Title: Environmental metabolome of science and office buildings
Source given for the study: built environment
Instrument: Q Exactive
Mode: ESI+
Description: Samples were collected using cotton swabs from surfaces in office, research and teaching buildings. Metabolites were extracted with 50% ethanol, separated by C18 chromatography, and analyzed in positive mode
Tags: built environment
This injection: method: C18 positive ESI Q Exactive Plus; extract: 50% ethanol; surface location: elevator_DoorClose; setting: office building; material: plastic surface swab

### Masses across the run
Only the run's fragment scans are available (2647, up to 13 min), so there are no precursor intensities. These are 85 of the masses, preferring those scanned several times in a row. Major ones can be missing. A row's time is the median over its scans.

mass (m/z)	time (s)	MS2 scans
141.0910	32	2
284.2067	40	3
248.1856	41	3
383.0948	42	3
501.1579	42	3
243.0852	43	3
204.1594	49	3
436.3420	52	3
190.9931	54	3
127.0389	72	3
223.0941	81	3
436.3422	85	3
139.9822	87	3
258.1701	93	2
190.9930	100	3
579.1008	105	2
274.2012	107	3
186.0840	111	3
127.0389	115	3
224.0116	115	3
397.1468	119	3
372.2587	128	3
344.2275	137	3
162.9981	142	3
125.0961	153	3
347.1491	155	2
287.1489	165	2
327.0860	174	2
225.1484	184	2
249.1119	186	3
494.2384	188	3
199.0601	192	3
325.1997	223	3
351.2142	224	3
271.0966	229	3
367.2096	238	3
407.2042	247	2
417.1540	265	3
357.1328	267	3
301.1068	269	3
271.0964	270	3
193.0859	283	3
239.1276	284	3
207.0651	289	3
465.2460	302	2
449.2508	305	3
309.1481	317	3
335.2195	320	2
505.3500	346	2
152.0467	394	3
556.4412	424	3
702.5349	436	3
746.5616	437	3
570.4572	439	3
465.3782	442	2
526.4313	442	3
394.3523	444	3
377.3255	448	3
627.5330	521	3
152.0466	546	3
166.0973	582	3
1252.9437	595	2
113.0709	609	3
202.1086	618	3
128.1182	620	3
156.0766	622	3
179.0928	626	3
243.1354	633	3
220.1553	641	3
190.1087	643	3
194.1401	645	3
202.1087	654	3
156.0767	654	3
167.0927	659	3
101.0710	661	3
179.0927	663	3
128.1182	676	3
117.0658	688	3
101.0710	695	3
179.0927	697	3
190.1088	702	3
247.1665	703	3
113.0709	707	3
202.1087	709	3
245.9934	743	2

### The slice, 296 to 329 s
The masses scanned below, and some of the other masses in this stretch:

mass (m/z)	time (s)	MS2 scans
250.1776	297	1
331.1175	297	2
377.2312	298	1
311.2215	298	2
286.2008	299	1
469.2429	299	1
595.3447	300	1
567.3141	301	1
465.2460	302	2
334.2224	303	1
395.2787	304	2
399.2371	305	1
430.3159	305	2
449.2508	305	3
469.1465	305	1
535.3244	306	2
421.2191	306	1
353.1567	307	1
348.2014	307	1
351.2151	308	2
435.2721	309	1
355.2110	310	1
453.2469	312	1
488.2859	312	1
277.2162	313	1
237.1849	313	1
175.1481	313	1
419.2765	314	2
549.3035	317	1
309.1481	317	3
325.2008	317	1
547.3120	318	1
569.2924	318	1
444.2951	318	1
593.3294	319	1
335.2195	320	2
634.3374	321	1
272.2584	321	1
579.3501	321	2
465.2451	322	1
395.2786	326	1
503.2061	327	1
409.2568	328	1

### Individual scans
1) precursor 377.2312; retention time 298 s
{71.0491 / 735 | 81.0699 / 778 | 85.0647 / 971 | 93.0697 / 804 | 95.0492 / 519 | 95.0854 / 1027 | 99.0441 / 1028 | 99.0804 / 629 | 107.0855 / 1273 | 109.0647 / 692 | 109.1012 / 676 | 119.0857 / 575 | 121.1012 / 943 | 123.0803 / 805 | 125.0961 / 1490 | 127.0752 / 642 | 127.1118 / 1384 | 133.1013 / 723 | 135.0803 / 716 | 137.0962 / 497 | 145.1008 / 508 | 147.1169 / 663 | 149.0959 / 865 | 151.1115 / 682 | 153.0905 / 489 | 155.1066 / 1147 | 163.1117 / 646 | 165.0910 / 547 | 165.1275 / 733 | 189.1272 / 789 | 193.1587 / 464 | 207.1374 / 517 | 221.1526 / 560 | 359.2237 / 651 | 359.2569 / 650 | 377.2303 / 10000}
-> Tentative composition C22H33O5+. (p = 0.84).
Peaks:
- m/z 71.0491 C4H7O+
- m/z 81.0699 C6H9+
- m/z 85.0647 C5H9O+
- m/z 93.0697 C7H9+
- m/z 95.0492 C6H7O+
- m/z 95.0854 C7H11+
- m/z 99.0441 C5H7O2+
- m/z 99.0804 C6H11O+
- m/z 107.0855 C8H11+
- m/z 109.0647 C7H9O+
- m/z 109.1012 C8H13+
- m/z 119.0857 C9H11+
- m/z 121.1012 C9H13+
- m/z 123.0803 C8H11O+
- m/z 125.0961 C8H13O+
- m/z 127.0752 C7H11O2+
- m/z 127.1118 C8H15O+
- m/z 133.1013 C10H13+
- m/z 135.0803 C9H11O+
- m/z 137.0962 C9H13O+
- m/z 145.1008 C11H13+
- m/z 147.1169 C11H15+
- m/z 149.0959 C10H13O+
- m/z 151.1115 C10H15O+
- m/z 153.0905 C9H13O2+
- m/z 155.1066 C9H15O2+
- m/z 163.1117 C11H15O+
- m/z 165.0910 C10H13O2+
- m/z 165.1275 C11H17O+
- m/z 189.1272 C13H17O+ (C9H16O4 lost)
- m/z 193.1587 C13H21O+ (C9H12O4 lost)
- m/z 207.1374 C13H19O2+ (C9H14O3 lost)
- m/z 221.1526 C14H21O2+ (C8H12O3 lost)
- m/z 377.2303 precursor

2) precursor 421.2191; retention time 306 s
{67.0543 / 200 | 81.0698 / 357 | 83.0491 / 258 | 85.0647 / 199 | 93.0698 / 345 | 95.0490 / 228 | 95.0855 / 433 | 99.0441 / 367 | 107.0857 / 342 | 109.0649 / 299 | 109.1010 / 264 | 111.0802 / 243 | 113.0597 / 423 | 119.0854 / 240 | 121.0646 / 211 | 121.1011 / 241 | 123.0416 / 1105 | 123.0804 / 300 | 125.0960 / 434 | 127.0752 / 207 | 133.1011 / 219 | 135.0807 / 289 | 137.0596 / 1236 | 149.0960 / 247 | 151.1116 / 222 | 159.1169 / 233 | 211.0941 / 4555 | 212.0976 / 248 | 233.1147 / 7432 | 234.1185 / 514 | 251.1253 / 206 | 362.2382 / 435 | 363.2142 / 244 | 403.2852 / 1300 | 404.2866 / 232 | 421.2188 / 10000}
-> C21H34NaO7+; most likely C21H34O7 as [M+Na]+. No structure assigned. (p = 0.96).
Peaks:
- m/z 81.0698 C6H9+
- m/z 93.0698 C7H9+
- m/z 95.0855 C7H11+
- m/z 99.0441 C5H7O2+
- m/z 107.0857 C8H11+
- m/z 109.0649 C7H9O+
- m/z 113.0597 C6H9O2+
- m/z 123.0416 C5H8NaO2+
- m/z 123.0804 C8H11O+
- m/z 125.0960 C8H13O+
- m/z 137.0596 C8H9O2+
- m/z 211.0941 C9H16NaO4+
- m/z 233.1147 C12H18NaO3+ (C9H16O4 lost)
- m/z 421.2188 precursor

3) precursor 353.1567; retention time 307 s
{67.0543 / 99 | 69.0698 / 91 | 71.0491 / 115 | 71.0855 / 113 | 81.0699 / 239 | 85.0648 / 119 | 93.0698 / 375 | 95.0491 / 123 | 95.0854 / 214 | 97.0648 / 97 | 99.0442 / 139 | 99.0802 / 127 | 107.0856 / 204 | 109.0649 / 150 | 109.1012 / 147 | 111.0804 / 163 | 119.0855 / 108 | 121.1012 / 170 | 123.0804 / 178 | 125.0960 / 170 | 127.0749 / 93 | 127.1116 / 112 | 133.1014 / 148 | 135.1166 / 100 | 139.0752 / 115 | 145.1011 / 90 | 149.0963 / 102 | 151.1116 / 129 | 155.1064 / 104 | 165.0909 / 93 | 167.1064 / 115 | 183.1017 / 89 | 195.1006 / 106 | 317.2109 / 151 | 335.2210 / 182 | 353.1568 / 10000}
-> C16H26NaO7+; most likely C16H26O7 as [M+Na]+. No structure assigned. (p = 0.78).
Peaks:
- m/z 67.0543 C5H7+
- m/z 69.0698 C5H9+
- m/z 71.0491 C4H7O+
- m/z 71.0855 C5H11+
- m/z 81.0699 C6H9+
- m/z 85.0648 C5H9O+
- m/z 93.0698 C7H9+
- m/z 95.0491 C6H7O+
- m/z 95.0854 C7H11+
- m/z 97.0648 C6H9O+
- m/z 99.0442 C5H7O2+
- m/z 99.0802 C6H11O+
- m/z 107.0856 C8H11+
- m/z 109.0649 C7H9O+
- m/z 109.1012 C8H13+
- m/z 111.0804 C7H11O+
- m/z 119.0855 C9H11+
- m/z 121.1012 C9H13+
- m/z 123.0804 C8H11O+
- m/z 125.0960 C8H13O+
- m/z 127.0749 C7H11O2+
- m/z 127.1116 C8H15O+
- m/z 133.1014 C10H13+
- m/z 135.1166 C10H15+
- m/z 139.0752 C8H11O2+
- m/z 145.1011 C11H13+
- m/z 149.0963 C10H13O+
- m/z 151.1116 C10H15O+
- m/z 155.1064 C9H15O2+ (C7H11NaO5 lost)
- m/z 165.0909 C10H13O2+ (C6H13NaO5 lost)
- m/z 167.1064 C10H15O2+ (C6H11NaO5 lost)
- m/z 183.1017 C10H15O3+ (C6H11NaO4 lost)
- m/z 195.1006 C11H15O3+ (C5H11NaO4 lost)
- m/z 353.1568 precursor

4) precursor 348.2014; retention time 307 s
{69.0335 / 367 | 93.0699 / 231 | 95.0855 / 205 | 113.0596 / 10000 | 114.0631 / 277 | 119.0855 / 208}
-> Elutes with scan 3, and the two masses fit one molecule, C16H26O7, as [M+Na]+ there and [M+NH4]+ here. That would make the ion C16H30NO7+.
Peaks:
- m/z 113.0596 C6H9O2+
Possible structures for C16H26O7 [M+NH4]+ (probability):
- Tetraethylene glycol dimethacrylate, C=C(C)C(=O)OCCOCCOCCOCCOC(=O)C(=C)C (51%)
- other (49%)

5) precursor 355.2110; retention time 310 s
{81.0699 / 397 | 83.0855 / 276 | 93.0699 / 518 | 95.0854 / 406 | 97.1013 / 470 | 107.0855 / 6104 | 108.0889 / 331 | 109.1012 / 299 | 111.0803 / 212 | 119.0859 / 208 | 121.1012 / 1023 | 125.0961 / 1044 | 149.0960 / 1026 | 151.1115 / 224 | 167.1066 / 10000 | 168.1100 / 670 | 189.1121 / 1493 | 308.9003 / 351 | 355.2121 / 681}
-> The ion is C19H31O6+. (p = 0.98).
Peaks:
- m/z 93.0699 C7H9+
- m/z 95.0854 C7H11+
- m/z 97.1013 C7H13+
- m/z 107.0855 C8H11+
- m/z 121.1012 C9H13+
- m/z 125.0961 C8H13O+
- m/z 149.0960 C10H13O+
- m/z 167.1066 C10H15O2+ (C9H16O4 lost)
- m/z 189.1121 C9H17O4+ (C10H14O2 lost)
- m/z 355.2121 precursor

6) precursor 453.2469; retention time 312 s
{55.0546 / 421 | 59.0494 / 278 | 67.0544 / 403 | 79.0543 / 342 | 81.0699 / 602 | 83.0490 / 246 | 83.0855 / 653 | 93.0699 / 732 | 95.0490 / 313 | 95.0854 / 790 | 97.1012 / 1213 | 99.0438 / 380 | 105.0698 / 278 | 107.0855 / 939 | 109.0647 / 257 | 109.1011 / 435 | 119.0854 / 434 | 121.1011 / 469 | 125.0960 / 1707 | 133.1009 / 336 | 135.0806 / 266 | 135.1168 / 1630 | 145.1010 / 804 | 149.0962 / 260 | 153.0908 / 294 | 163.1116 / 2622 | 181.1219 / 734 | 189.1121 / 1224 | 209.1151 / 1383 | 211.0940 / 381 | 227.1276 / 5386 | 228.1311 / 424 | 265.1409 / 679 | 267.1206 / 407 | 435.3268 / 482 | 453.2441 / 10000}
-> Possibly a dimer of the ion at 227.1276. Low-mass fragments fit 163.1116 C11H15O+, 145.1010 C11H13+, 135.1168 C10H15+, 133.1009 C10H13+, 125.0960 C8H13O+, 121.1011 C9H13+, 119.0854 C9H11+, 109.1011 C8H13+, 107.0855 C8H11+, 105.0698 C8H9+, 99.0438 C5H7O2+, 97.1012 C7H13+, 95.0854 C7H11+, 95.0490 C6H7O+, 93.0699 C7H9+, 83.0855 C6H11+, 81.0699 C6H9+, 79.0543 C6H7+, 67.0544 C5H7+, 59.0494 C3H7O+, 55.0546 C4H7+.

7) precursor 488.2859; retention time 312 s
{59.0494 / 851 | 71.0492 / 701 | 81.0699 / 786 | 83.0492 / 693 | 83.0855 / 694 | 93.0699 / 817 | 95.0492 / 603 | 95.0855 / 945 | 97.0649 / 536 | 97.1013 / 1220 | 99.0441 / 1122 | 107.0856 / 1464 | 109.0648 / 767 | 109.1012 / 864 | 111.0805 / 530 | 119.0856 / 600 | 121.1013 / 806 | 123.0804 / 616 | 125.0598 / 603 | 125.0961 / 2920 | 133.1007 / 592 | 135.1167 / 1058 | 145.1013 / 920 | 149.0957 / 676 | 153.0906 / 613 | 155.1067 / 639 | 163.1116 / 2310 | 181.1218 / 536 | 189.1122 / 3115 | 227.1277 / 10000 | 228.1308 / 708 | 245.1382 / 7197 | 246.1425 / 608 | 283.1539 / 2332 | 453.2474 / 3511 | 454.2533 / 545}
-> Formula candidates: C24H42NO9+ 0.52. If right, neutral C24H38O9, [M+NH4]+. If C24H42NO9+: assigned ions: 453.2474 C24H37O8+, 283.1539 C15H23O5+, 245.1382 C12H21O5+, 227.1277 C12H19O4+, 189.1122 C9H17O4+, 181.1218 C11H17O2+, 163.1116 C11H15O+, 155.1067 C9H15O2+, 153.0906 C9H13O2+, 149.0957 C10H13O+, 145.1013 C11H13+, 135.1167 C10H15+, 133.1007 C10H13+, 125.0961 C8H13O+, 125.0598 C7H9O2+, 123.0804 C8H11O+, 121.1013 C9H13+, 119.0856 C9H11+, 111.0805 C7H11O+, 109.1012 C8H13+, 109.0648 C7H9O+, 107.0856 C8H11+, 99.0441 C5H7O2+, 97.1013 C7H13+, 97.0649 C6H9O+, 95.0855 C7H11+, 95.0492 C6H7O+, 93.0699 C7H9+, 83.0855 C6H11+, 83.0492 C5H7O+, 81.0699 C6H9+, 71.0492 C4H7O+, 59.0494 C3H7O+.

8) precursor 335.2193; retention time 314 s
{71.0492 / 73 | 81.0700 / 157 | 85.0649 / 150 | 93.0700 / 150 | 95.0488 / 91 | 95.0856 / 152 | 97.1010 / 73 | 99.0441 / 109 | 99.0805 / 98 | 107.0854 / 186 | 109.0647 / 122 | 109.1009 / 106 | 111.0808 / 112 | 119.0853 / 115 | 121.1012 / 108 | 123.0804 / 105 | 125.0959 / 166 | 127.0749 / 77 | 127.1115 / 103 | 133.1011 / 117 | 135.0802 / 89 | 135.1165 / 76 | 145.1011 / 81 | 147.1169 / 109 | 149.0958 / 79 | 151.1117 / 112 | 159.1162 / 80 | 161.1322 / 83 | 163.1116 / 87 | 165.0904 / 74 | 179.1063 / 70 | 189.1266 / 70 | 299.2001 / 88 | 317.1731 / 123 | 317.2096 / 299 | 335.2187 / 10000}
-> Tentative composition C18H32NaO4+. (p = 0.56).
Peaks:
- m/z 71.0492 C4H7O+
- m/z 81.0700 C6H9+
- m/z 85.0649 C5H9O+
- m/z 93.0700 C7H9+
- m/z 95.0488 C6H7O+
- m/z 95.0856 C7H11+
- m/z 97.1010 C7H13+
- m/z 99.0441 C5H7O2+
- m/z 99.0805 C6H11O+
- m/z 107.0854 C8H11+
- m/z 109.0647 C7H9O+
- m/z 109.1009 C8H13+
- m/z 111.0808 C7H11O+
- m/z 119.0853 C9H11+
- m/z 121.1012 C9H13+
- m/z 123.0804 C8H11O+
- m/z 125.0959 C8H13O+
- m/z 127.0749 C7H11O2+
- m/z 127.1115 C8H15O+
- m/z 133.1011 C10H13+
- m/z 135.0802 C9H11O+
- m/z 135.1165 C10H15+
- m/z 145.1011 C11H13+
- m/z 147.1169 C11H15+
- m/z 149.0958 C10H13O+
- m/z 151.1117 C10H15O+ (C8H17NaO3 lost)
- m/z 159.1162 C12H15+
- m/z 161.1322 C12H17+
- m/z 163.1116 C11H15O+
- m/z 165.0904 C10H13O2+
- m/z 179.1063 C11H15O2+
- m/z 317.2096 C18H30NaO3+ (H2O lost)
- m/z 335.2187 precursor

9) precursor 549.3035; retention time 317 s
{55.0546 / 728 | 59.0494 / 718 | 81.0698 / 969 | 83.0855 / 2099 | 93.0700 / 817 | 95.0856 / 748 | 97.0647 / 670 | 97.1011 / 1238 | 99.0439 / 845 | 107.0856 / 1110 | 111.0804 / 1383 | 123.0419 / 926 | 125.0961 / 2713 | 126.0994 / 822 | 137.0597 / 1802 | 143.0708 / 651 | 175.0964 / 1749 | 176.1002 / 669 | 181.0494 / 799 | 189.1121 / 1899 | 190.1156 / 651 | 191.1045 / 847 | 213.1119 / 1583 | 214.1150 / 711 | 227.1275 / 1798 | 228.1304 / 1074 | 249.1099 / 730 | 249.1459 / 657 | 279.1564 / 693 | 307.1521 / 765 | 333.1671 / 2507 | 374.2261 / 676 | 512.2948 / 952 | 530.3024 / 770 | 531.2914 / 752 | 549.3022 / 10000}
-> C28H46NaO9+; most likely C28H46O9 as [M+Na]+. No structure assigned. This ion alone may not settle the call. (p = 0.71).
Peaks:
- m/z 55.0546 C4H7+
- m/z 59.0494 C3H7O+
- m/z 81.0698 C6H9+
- m/z 83.0855 C6H11+
- m/z 93.0700 C7H9+
- m/z 95.0856 C7H11+
- m/z 97.0647 C6H9O+
- m/z 97.1011 C7H13+
- m/z 99.0439 C5H7O2+
- m/z 107.0856 C8H11+
- m/z 111.0804 C7H11O+
- m/z 123.0419 C5H8NaO2+
- m/z 125.0961 C8H13O+
- m/z 137.0597 C8H9O2+
- m/z 143.0708 C7H11O3+
- m/z 175.0964 C8H15O4+
- m/z 181.0494 C9H9O4+
- m/z 189.1121 C9H17O4+
- m/z 191.1045 C10H16NaO2+
- m/z 213.1119 C11H17O4+
- m/z 227.1275 C12H19O4+
- m/z 249.1099 C12H18NaO4+
- m/z 249.1459 C13H22NaO3+
- m/z 279.1564 C14H24NaO4+
- m/z 307.1521 C15H24NaO5+
- m/z 333.1671 C17H26NaO5+
- m/z 531.2914 C28H44NaO8+ (H2O lost)
- m/z 549.3022 precursor

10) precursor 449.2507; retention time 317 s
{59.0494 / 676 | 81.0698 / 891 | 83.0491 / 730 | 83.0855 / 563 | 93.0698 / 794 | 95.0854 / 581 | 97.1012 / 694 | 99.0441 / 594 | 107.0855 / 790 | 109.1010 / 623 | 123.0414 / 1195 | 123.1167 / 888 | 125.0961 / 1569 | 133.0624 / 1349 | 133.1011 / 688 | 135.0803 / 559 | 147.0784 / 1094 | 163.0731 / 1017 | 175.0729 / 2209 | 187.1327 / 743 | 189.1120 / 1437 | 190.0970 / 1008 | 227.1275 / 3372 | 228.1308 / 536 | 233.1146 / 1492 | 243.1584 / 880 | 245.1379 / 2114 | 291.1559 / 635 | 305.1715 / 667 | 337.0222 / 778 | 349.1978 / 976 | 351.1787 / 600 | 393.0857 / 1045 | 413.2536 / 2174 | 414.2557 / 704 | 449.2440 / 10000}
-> Formula candidates: C23H38NaO7+ 0.23. Low-mass fragments fit 135.0803 C9H11O+, 133.1011 C10H13+, 125.0961 C8H13O+, 123.1167 C9H15+, 109.1010 C8H13+, 107.0855 C8H11+, 99.0441 C5H7O2+, 97.1012 C7H13+, 95.0854 C7H11+, 93.0698 C7H9+, 83.0855 C6H11+, 83.0491 C5H7O+, 81.0698 C6H9+, 59.0494 C3H7O+.

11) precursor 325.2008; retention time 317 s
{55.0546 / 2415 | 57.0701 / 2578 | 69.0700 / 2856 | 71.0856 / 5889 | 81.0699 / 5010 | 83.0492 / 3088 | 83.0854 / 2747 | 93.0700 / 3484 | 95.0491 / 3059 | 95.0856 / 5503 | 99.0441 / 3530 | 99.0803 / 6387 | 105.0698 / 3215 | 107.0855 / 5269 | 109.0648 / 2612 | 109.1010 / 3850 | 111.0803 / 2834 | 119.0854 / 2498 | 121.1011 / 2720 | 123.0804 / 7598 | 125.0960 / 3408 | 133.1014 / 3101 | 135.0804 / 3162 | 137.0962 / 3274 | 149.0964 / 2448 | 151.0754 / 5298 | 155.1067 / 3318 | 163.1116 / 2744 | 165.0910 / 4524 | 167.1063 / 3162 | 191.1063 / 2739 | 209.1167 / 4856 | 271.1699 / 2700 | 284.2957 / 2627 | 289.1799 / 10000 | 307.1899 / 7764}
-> Tentatively the lipid FA 18:4;O3 (C18H28O5, [M+H]+). (p = 0.57).
Peaks:
- m/z 55.0546 C4H7+
- m/z 57.0701 C4H9+
- m/z 69.0700 C5H9+
- m/z 71.0856 C5H11+
- m/z 81.0699 C6H9+
- m/z 83.0492 C5H7O+
- m/z 83.0854 C6H11+
- m/z 93.0700 C7H9+
- m/z 95.0491 C6H7O+
- m/z 95.0856 C7H11+
- m/z 99.0441 C5H7O2+
- m/z 99.0803 C6H11O+
- m/z 105.0698 C8H9+
- m/z 107.0855 C8H11+
- m/z 109.0648 C7H9O+
- m/z 109.1010 C8H13+
- m/z 111.0803 C7H11O+
- m/z 119.0854 C9H11+
- m/z 121.1011 C9H13+
- m/z 123.0804 C8H11O+
- m/z 125.0960 C8H13O+
- m/z 133.1014 C10H13+ (C8H16O5 lost)
- m/z 135.0804 C9H11O+ (C9H18O4 lost)
- m/z 137.0962 C9H13O+ (C9H16O4 lost)
- m/z 149.0964 C10H13O+ (C8H16O4 lost)
- m/z 151.0754 C9H11O2+ (C9H18O3 lost)
- m/z 155.1067 C9H15O2+ (C9H14O3 lost)
- m/z 163.1116 C11H15O+ (C7H14O4 lost)
- m/z 165.0910 C10H13O2+ (C8H16O3 lost)
- m/z 167.1063 C10H15O2+ (C8H14O3 lost)
- m/z 191.1063 C12H15O2+ (C6H14O3 lost)
- m/z 209.1167 C12H17O3+ (C6H12O2 lost)
- m/z 271.1699 C18H23O2+ (3 H2O lost)
- m/z 289.1799 C18H25O3+ (2 H2O lost)
- m/z 307.1899 C18H27O4+ (H2O lost)

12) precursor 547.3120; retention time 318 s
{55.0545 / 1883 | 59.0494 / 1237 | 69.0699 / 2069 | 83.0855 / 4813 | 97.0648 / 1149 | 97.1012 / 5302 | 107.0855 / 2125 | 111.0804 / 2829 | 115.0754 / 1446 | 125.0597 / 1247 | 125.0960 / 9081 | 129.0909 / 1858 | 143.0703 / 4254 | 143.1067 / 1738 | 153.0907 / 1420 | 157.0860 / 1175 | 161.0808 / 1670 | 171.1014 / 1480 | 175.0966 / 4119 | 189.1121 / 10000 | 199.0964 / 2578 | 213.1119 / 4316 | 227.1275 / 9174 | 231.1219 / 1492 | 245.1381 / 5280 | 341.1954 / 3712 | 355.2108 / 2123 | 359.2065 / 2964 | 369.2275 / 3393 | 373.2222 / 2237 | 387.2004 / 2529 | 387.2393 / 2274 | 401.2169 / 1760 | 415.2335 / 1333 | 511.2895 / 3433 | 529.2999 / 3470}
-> Tentative composition C27H47O11+.
Peaks:
- m/z 55.0545 C4H7+
- m/z 59.0494 C3H7O+
- m/z 69.0699 C5H9+
- m/z 83.0855 C6H11+
- m/z 97.0648 C6H9O+
- m/z 97.1012 C7H13+
- m/z 107.0855 C8H11+
- m/z 111.0804 C7H11O+
- m/z 115.0754 C6H11O2+
- m/z 125.0597 C7H9O2+
- m/z 125.0960 C8H13O+
- m/z 129.0909 C7H13O2+
- m/z 143.0703 C7H11O3+
- m/z 143.1067 C8H15O2+
- m/z 153.0907 C9H13O2+
- m/z 157.0860 C8H13O3+
- m/z 161.0808 C7H13O4+
- m/z 171.1014 C9H15O3+
- m/z 175.0966 C8H15O4+
- m/z 189.1121 C9H17O4+
- m/z 199.0964 C10H15O4+
- m/z 213.1119 C11H17O4+
- m/z 227.1275 C12H19O4+
- m/z 231.1219 C11H19O5+
- m/z 245.1381 C12H21O5+
- m/z 341.1954 C18H29O6+
- m/z 355.2108 C19H31O6+ (C8H16O5 lost)
- m/z 359.2065 C18H31O7+ (C9H16O4 lost)
- m/z 369.2275 C20H33O6+ (C7H14O5 lost)
- m/z 373.2222 C19H33O7+ (C8H14O4 lost)
- m/z 387.2004 C19H31O8+ (C8H16O3 lost)
- m/z 401.2169 C20H33O8+ (C7H14O3 lost)
- m/z 415.2335 C21H35O8+ (C6H12O3 lost)
- m/z 511.2895 C27H43O9+ (2 H2O lost)
- m/z 529.2999 C27H45O10+ (H2O lost)

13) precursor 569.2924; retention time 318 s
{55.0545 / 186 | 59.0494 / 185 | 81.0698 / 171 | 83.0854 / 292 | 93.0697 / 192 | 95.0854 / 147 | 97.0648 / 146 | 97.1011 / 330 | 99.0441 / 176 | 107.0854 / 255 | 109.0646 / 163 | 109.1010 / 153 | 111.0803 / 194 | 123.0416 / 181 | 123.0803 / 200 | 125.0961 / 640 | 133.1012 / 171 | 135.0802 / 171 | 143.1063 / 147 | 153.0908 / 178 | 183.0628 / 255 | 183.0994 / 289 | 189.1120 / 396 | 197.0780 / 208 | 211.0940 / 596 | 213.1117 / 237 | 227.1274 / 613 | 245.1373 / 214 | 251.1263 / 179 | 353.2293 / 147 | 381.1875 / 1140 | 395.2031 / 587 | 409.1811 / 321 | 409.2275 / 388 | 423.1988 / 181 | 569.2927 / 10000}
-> Tentative composition C27H46NaO11+. (p = 0.64).
Peaks:
- m/z 55.0545 C4H7+
- m/z 59.0494 C3H7O+
- m/z 81.0698 C6H9+
- m/z 83.0854 C6H11+
- m/z 93.0697 C7H9+
- m/z 95.0854 C7H11+
- m/z 97.0648 C6H9O+
- m/z 97.1011 C7H13+
- m/z 99.0441 C5H7O2+
- m/z 107.0854 C8H11+
- m/z 109.0646 C7H9O+
- m/z 109.1010 C8H13+
- m/z 111.0803 C7H11O+
- m/z 123.0416 C5H8NaO2+
- m/z 123.0803 C8H11O+
- m/z 125.0961 C8H13O+
- m/z 133.1012 C10H13+
- m/z 135.0802 C9H11O+
- m/z 143.1063 C8H15O2+
- m/z 153.0908 C9H13O2+
- m/z 183.0628 C7H12NaO4+
- m/z 183.0994 C8H16NaO3+
- m/z 189.1120 C9H17O4+
- m/z 197.0780 C8H14NaO4+
- m/z 211.0940 C9H16NaO4+
- m/z 213.1117 C11H17O4+
- m/z 227.1274 C12H19O4+
- m/z 245.1373 C12H21O5+
- m/z 353.2293 C18H34NaO5+
- m/z 381.1875 C18H30NaO7+ (C9H16O4 lost)
- m/z 395.2031 C19H32NaO7+ (C8H14O4 lost)
- m/z 423.1988 C20H32NaO8+ (C7H14O3 lost)
- m/z 569.2927 precursor

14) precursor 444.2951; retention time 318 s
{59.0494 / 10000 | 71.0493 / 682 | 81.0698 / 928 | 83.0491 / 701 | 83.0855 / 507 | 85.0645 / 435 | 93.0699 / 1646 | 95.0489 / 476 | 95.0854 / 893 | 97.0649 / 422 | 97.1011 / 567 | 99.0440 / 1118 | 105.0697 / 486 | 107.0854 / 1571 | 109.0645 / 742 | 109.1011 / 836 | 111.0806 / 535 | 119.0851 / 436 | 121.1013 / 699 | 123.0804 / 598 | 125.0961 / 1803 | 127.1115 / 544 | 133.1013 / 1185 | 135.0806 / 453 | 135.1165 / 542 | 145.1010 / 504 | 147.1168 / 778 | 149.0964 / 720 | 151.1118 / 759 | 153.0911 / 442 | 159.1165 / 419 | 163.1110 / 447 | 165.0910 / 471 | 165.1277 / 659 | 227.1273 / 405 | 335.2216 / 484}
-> The ion is C23H42NO7+. (p = 0.98).
Peaks:
- m/z 59.0494 C3H7O+
- m/z 71.0493 C4H7O+
- m/z 81.0698 C6H9+
- m/z 83.0491 C5H7O+
- m/z 83.0855 C6H11+
- m/z 85.0645 C5H9O+
- m/z 93.0699 C7H9+
- m/z 95.0489 C6H7O+
- m/z 95.0854 C7H11+
- m/z 97.0649 C6H9O+
- m/z 97.1011 C7H13+
- m/z 99.0440 C5H7O2+
- m/z 105.0697 C8H9+
- m/z 107.0854 C8H11+
- m/z 109.0645 C7H9O+
- m/z 109.1011 C8H13+
- m/z 111.0806 C7H11O+
- m/z 119.0851 C9H11+
- m/z 121.1013 C9H13+
- m/z 123.0804 C8H11O+
- m/z 125.0961 C8H13O+
- m/z 127.1115 C8H15O+
- m/z 133.1013 C10H13+
- m/z 135.0806 C9H11O+
- m/z 135.1165 C10H15+
- m/z 145.1010 C11H13+
- m/z 147.1168 C11H15+
- m/z 149.0964 C10H13O+
- m/z 151.1118 C10H15O+
- m/z 153.0911 C9H13O2+
- m/z 159.1165 C12H15+
- m/z 163.1110 C11H15O+
- m/z 165.0910 C10H13O2+
- m/z 165.1277 C11H17O+
- m/z 227.1273 C12H19O4+
- m/z 335.2216 C20H31O4+

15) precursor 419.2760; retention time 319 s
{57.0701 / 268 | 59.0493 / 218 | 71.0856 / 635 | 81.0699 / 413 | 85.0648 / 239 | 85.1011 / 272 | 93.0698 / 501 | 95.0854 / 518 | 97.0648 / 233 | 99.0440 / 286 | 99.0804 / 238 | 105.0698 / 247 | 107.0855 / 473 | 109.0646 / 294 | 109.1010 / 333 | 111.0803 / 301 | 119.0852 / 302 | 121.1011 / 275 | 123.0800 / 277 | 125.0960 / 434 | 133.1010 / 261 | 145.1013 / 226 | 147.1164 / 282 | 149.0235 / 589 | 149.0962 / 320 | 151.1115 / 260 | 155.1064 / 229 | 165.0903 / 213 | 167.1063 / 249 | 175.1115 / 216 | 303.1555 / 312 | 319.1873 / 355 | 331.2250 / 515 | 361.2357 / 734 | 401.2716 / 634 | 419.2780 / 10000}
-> C23H40NaO5+; most likely C23H40O5 as [M+Na]+. No structure assigned. A better scan would help confirm this. (p = 0.75).
Peaks:
- m/z 57.0701 C4H9+
- m/z 59.0493 C3H7O+
- m/z 71.0856 C5H11+
- m/z 81.0699 C6H9+
- m/z 85.0648 C5H9O+
- m/z 85.1011 C6H13+
- m/z 93.0698 C7H9+
- m/z 95.0854 C7H11+
- m/z 97.0648 C6H9O+
- m/z 99.0440 C5H7O2+
- m/z 99.0804 C6H11O+
- m/z 105.0698 C8H9+
- m/z 107.0855 C8H11+
- m/z 109.0646 C7H9O+
- m/z 109.1010 C8H13+
- m/z 111.0803 C7H11O+
- m/z 119.0852 C9H11+
- m/z 121.1011 C9H13+
- m/z 123.0800 C8H11O+
- m/z 125.0960 C8H13O+
- m/z 133.1010 C10H13+
- m/z 145.1013 C11H13+
- m/z 147.1164 C11H15+
- m/z 149.0235 C8H5O3+
- m/z 149.0962 C10H13O+
- m/z 151.1115 C10H15O+
- m/z 155.1064 C9H15O2+
- m/z 165.0903 C10H13O2+
- m/z 167.1063 C10H15O2+
- m/z 175.1115 C12H15O+
- m/z 303.1555 C16H24NaO4+ (C7H16O lost)
- m/z 319.1873 C17H28NaO4+ (C6H12O lost)
- m/z 331.2250 C19H32NaO3+ (C4H8O2 lost)
- m/z 361.2357 C20H34NaO4+ (C3H6O lost)
- m/z 419.2780 precursor
Possible structures for C23H40O5 [M+Na]+ (probability):
- CC1CCC2C3(C)COC(C)(C)OC3CCC2(C)C12CCC(CO)(CCO)O2 (16%)
- CC(C)C12CCC3C4(C)CCCC(C)(CO)C4C(CO)C3(O)C1OC(C)(C)O2 (4%)
- CC1(C)OCC(C2(C)CCC3C4(C)CCCC(C)(C)C4C(O)C(O)C3(C)O2)O1 (4%)
- other (76%)

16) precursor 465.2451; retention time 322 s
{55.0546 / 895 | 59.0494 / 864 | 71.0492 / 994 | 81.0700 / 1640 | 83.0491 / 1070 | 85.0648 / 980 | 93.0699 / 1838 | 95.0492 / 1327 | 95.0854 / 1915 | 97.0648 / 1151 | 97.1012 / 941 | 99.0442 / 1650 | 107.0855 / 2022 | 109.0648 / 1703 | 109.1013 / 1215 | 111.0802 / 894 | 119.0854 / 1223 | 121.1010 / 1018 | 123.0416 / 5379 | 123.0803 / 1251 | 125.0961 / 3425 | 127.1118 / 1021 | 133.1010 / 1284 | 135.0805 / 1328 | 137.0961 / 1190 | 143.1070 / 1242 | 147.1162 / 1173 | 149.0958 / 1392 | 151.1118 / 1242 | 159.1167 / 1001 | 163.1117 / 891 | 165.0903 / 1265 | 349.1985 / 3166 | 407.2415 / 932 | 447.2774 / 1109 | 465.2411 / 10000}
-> Formula candidates: C23H38NaO8+ 0.18. Low-mass fragments fit 163.1117 C11H15O+, 159.1167 C12H15+, 151.1118 C10H15O+, 149.0958 C10H13O+, 147.1162 C11H15+, 143.1070 C8H15O2+, 137.0961 C9H13O+, 135.0805 C9H11O+, 133.1010 C10H13+, 127.1118 C8H15O+, 125.0961 C8H13O+, 123.0803 C8H11O+, 121.1010 C9H13+, 119.0854 C9H11+, 111.0802 C7H11O+, 109.1013 C8H13+, 109.0648 C7H9O+, 107.0855 C8H11+, 99.0442 C5H7O2+, 97.1012 C7H13+, 97.0648 C6H9O+, 95.0854 C7H11+, 95.0492 C6H7O+, 93.0699 C7H9+, 85.0648 C5H9O+, 83.0491 C5H7O+, 81.0700 C6H9+, 71.0492 C4H7O+, 59.0494 C3H7O+, 55.0546 C4H7+.

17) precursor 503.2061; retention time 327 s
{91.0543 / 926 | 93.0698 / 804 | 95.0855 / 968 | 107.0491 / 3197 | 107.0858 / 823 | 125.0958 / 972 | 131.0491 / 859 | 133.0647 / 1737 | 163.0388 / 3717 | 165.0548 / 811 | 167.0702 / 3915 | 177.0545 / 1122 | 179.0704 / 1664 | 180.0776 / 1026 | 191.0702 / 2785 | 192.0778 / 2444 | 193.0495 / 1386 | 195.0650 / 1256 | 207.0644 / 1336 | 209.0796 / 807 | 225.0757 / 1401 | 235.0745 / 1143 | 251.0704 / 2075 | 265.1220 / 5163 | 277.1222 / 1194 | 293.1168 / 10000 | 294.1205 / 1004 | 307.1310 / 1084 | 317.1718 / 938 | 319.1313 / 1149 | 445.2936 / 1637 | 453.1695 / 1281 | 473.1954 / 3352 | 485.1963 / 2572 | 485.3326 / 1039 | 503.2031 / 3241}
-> The ion is C30H31O7+. (p = 0.95).
Peaks:
- m/z 91.0543 C7H7+
- m/z 93.0698 C7H9+
- m/z 95.0855 C7H11+
- m/z 107.0491 C7H7O+
- m/z 107.0858 C8H11+
- m/z 125.0958 C8H13O+
- m/z 131.0491 C9H7O+
- m/z 133.0647 C9H9O+
- m/z 163.0388 C9H7O3+
- m/z 165.0548 C9H9O3+
- m/z 167.0702 C9H11O3+
- m/z 177.0545 C10H9O3+
- m/z 179.0704 C10H11O3+
- m/z 180.0776 C10H12O3+•
- m/z 191.0702 C11H11O3+
- m/z 192.0778 C11H12O3+•
- m/z 193.0495 C10H9O4+
- m/z 195.0650 C10H11O4+
- m/z 207.0644 C11H11O4+
- m/z 225.0757 C11H13O5+
- m/z 235.0745 C16H11O2+
- m/z 251.0704 C16H11O3+
- m/z 265.1220 C18H17O2+
- m/z 277.1222 C19H17O2+
- m/z 293.1168 C19H17O3+
- m/z 453.1695 C29H25O5+
- m/z 473.1954 C29H29O6+ (CH2O lost)
- m/z 485.1963 C30H29O6+ (H2O lost)
- m/z 503.2031 precursor

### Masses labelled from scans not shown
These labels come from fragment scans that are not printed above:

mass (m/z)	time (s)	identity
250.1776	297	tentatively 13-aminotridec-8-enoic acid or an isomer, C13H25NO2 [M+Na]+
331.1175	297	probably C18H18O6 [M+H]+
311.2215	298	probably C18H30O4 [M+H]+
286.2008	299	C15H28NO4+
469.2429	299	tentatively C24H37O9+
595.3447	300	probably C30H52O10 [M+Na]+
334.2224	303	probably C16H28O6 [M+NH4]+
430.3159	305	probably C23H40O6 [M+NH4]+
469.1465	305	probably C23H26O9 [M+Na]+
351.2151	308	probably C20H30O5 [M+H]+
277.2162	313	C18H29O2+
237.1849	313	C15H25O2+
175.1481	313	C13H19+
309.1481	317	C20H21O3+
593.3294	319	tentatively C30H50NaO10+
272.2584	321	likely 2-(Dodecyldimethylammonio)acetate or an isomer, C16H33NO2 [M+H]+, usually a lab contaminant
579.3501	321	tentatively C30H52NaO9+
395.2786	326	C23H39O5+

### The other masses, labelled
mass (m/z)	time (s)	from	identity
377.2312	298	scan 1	tentatively C22H33O5+
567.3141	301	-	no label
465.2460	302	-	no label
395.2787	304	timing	probably [M+H-H2O]+ of the molecule that gives 430.3159 (C23H40O6)
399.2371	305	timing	probably [M+H]+ of the molecule that gives 421.2191 (C21H34O7)
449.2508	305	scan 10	no label
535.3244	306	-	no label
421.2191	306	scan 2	probably C21H34O7 [M+Na]+
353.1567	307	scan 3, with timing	probably [M+Na]+ of the molecule that gives 348.2014 (C16H26O7)
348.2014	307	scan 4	probably C16H26O7 [M+NH4]+
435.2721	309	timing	probably [M+Na]+ of the molecule that gives 430.3159 (C23H40O6)
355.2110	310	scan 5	C19H31O6+
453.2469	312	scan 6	no label
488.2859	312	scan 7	no label
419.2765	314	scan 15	probably C23H40O5 [M+Na]+
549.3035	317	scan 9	probably C28H46O9 [M+Na]+
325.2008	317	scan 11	tentatively FA 18:4;O3, C18H28O5 [M+H]+
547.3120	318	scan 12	tentatively C27H47O11+
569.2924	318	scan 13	tentatively C27H46NaO11+
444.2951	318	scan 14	C23H42NO7+
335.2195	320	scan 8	tentatively C18H32NaO4+
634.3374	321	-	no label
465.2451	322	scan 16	no label
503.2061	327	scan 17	C30H31O7+
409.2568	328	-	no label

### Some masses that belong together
- At 305 s, 3 masses probably come from one molecule, C23H40O6: 430.3159 [M+NH4]+, 435.2721 [M+Na]+ and 395.2787 [M+H-H2O]+.
- At 306 s, 2 masses probably come from one molecule, C21H34O7: 421.2191 [M+Na]+ and 399.2371 [M+H]+.
- At 307 s, 2 masses probably come from one molecule, C16H26O7: 348.2014 [M+NH4]+ and 353.1567 [M+Na]+.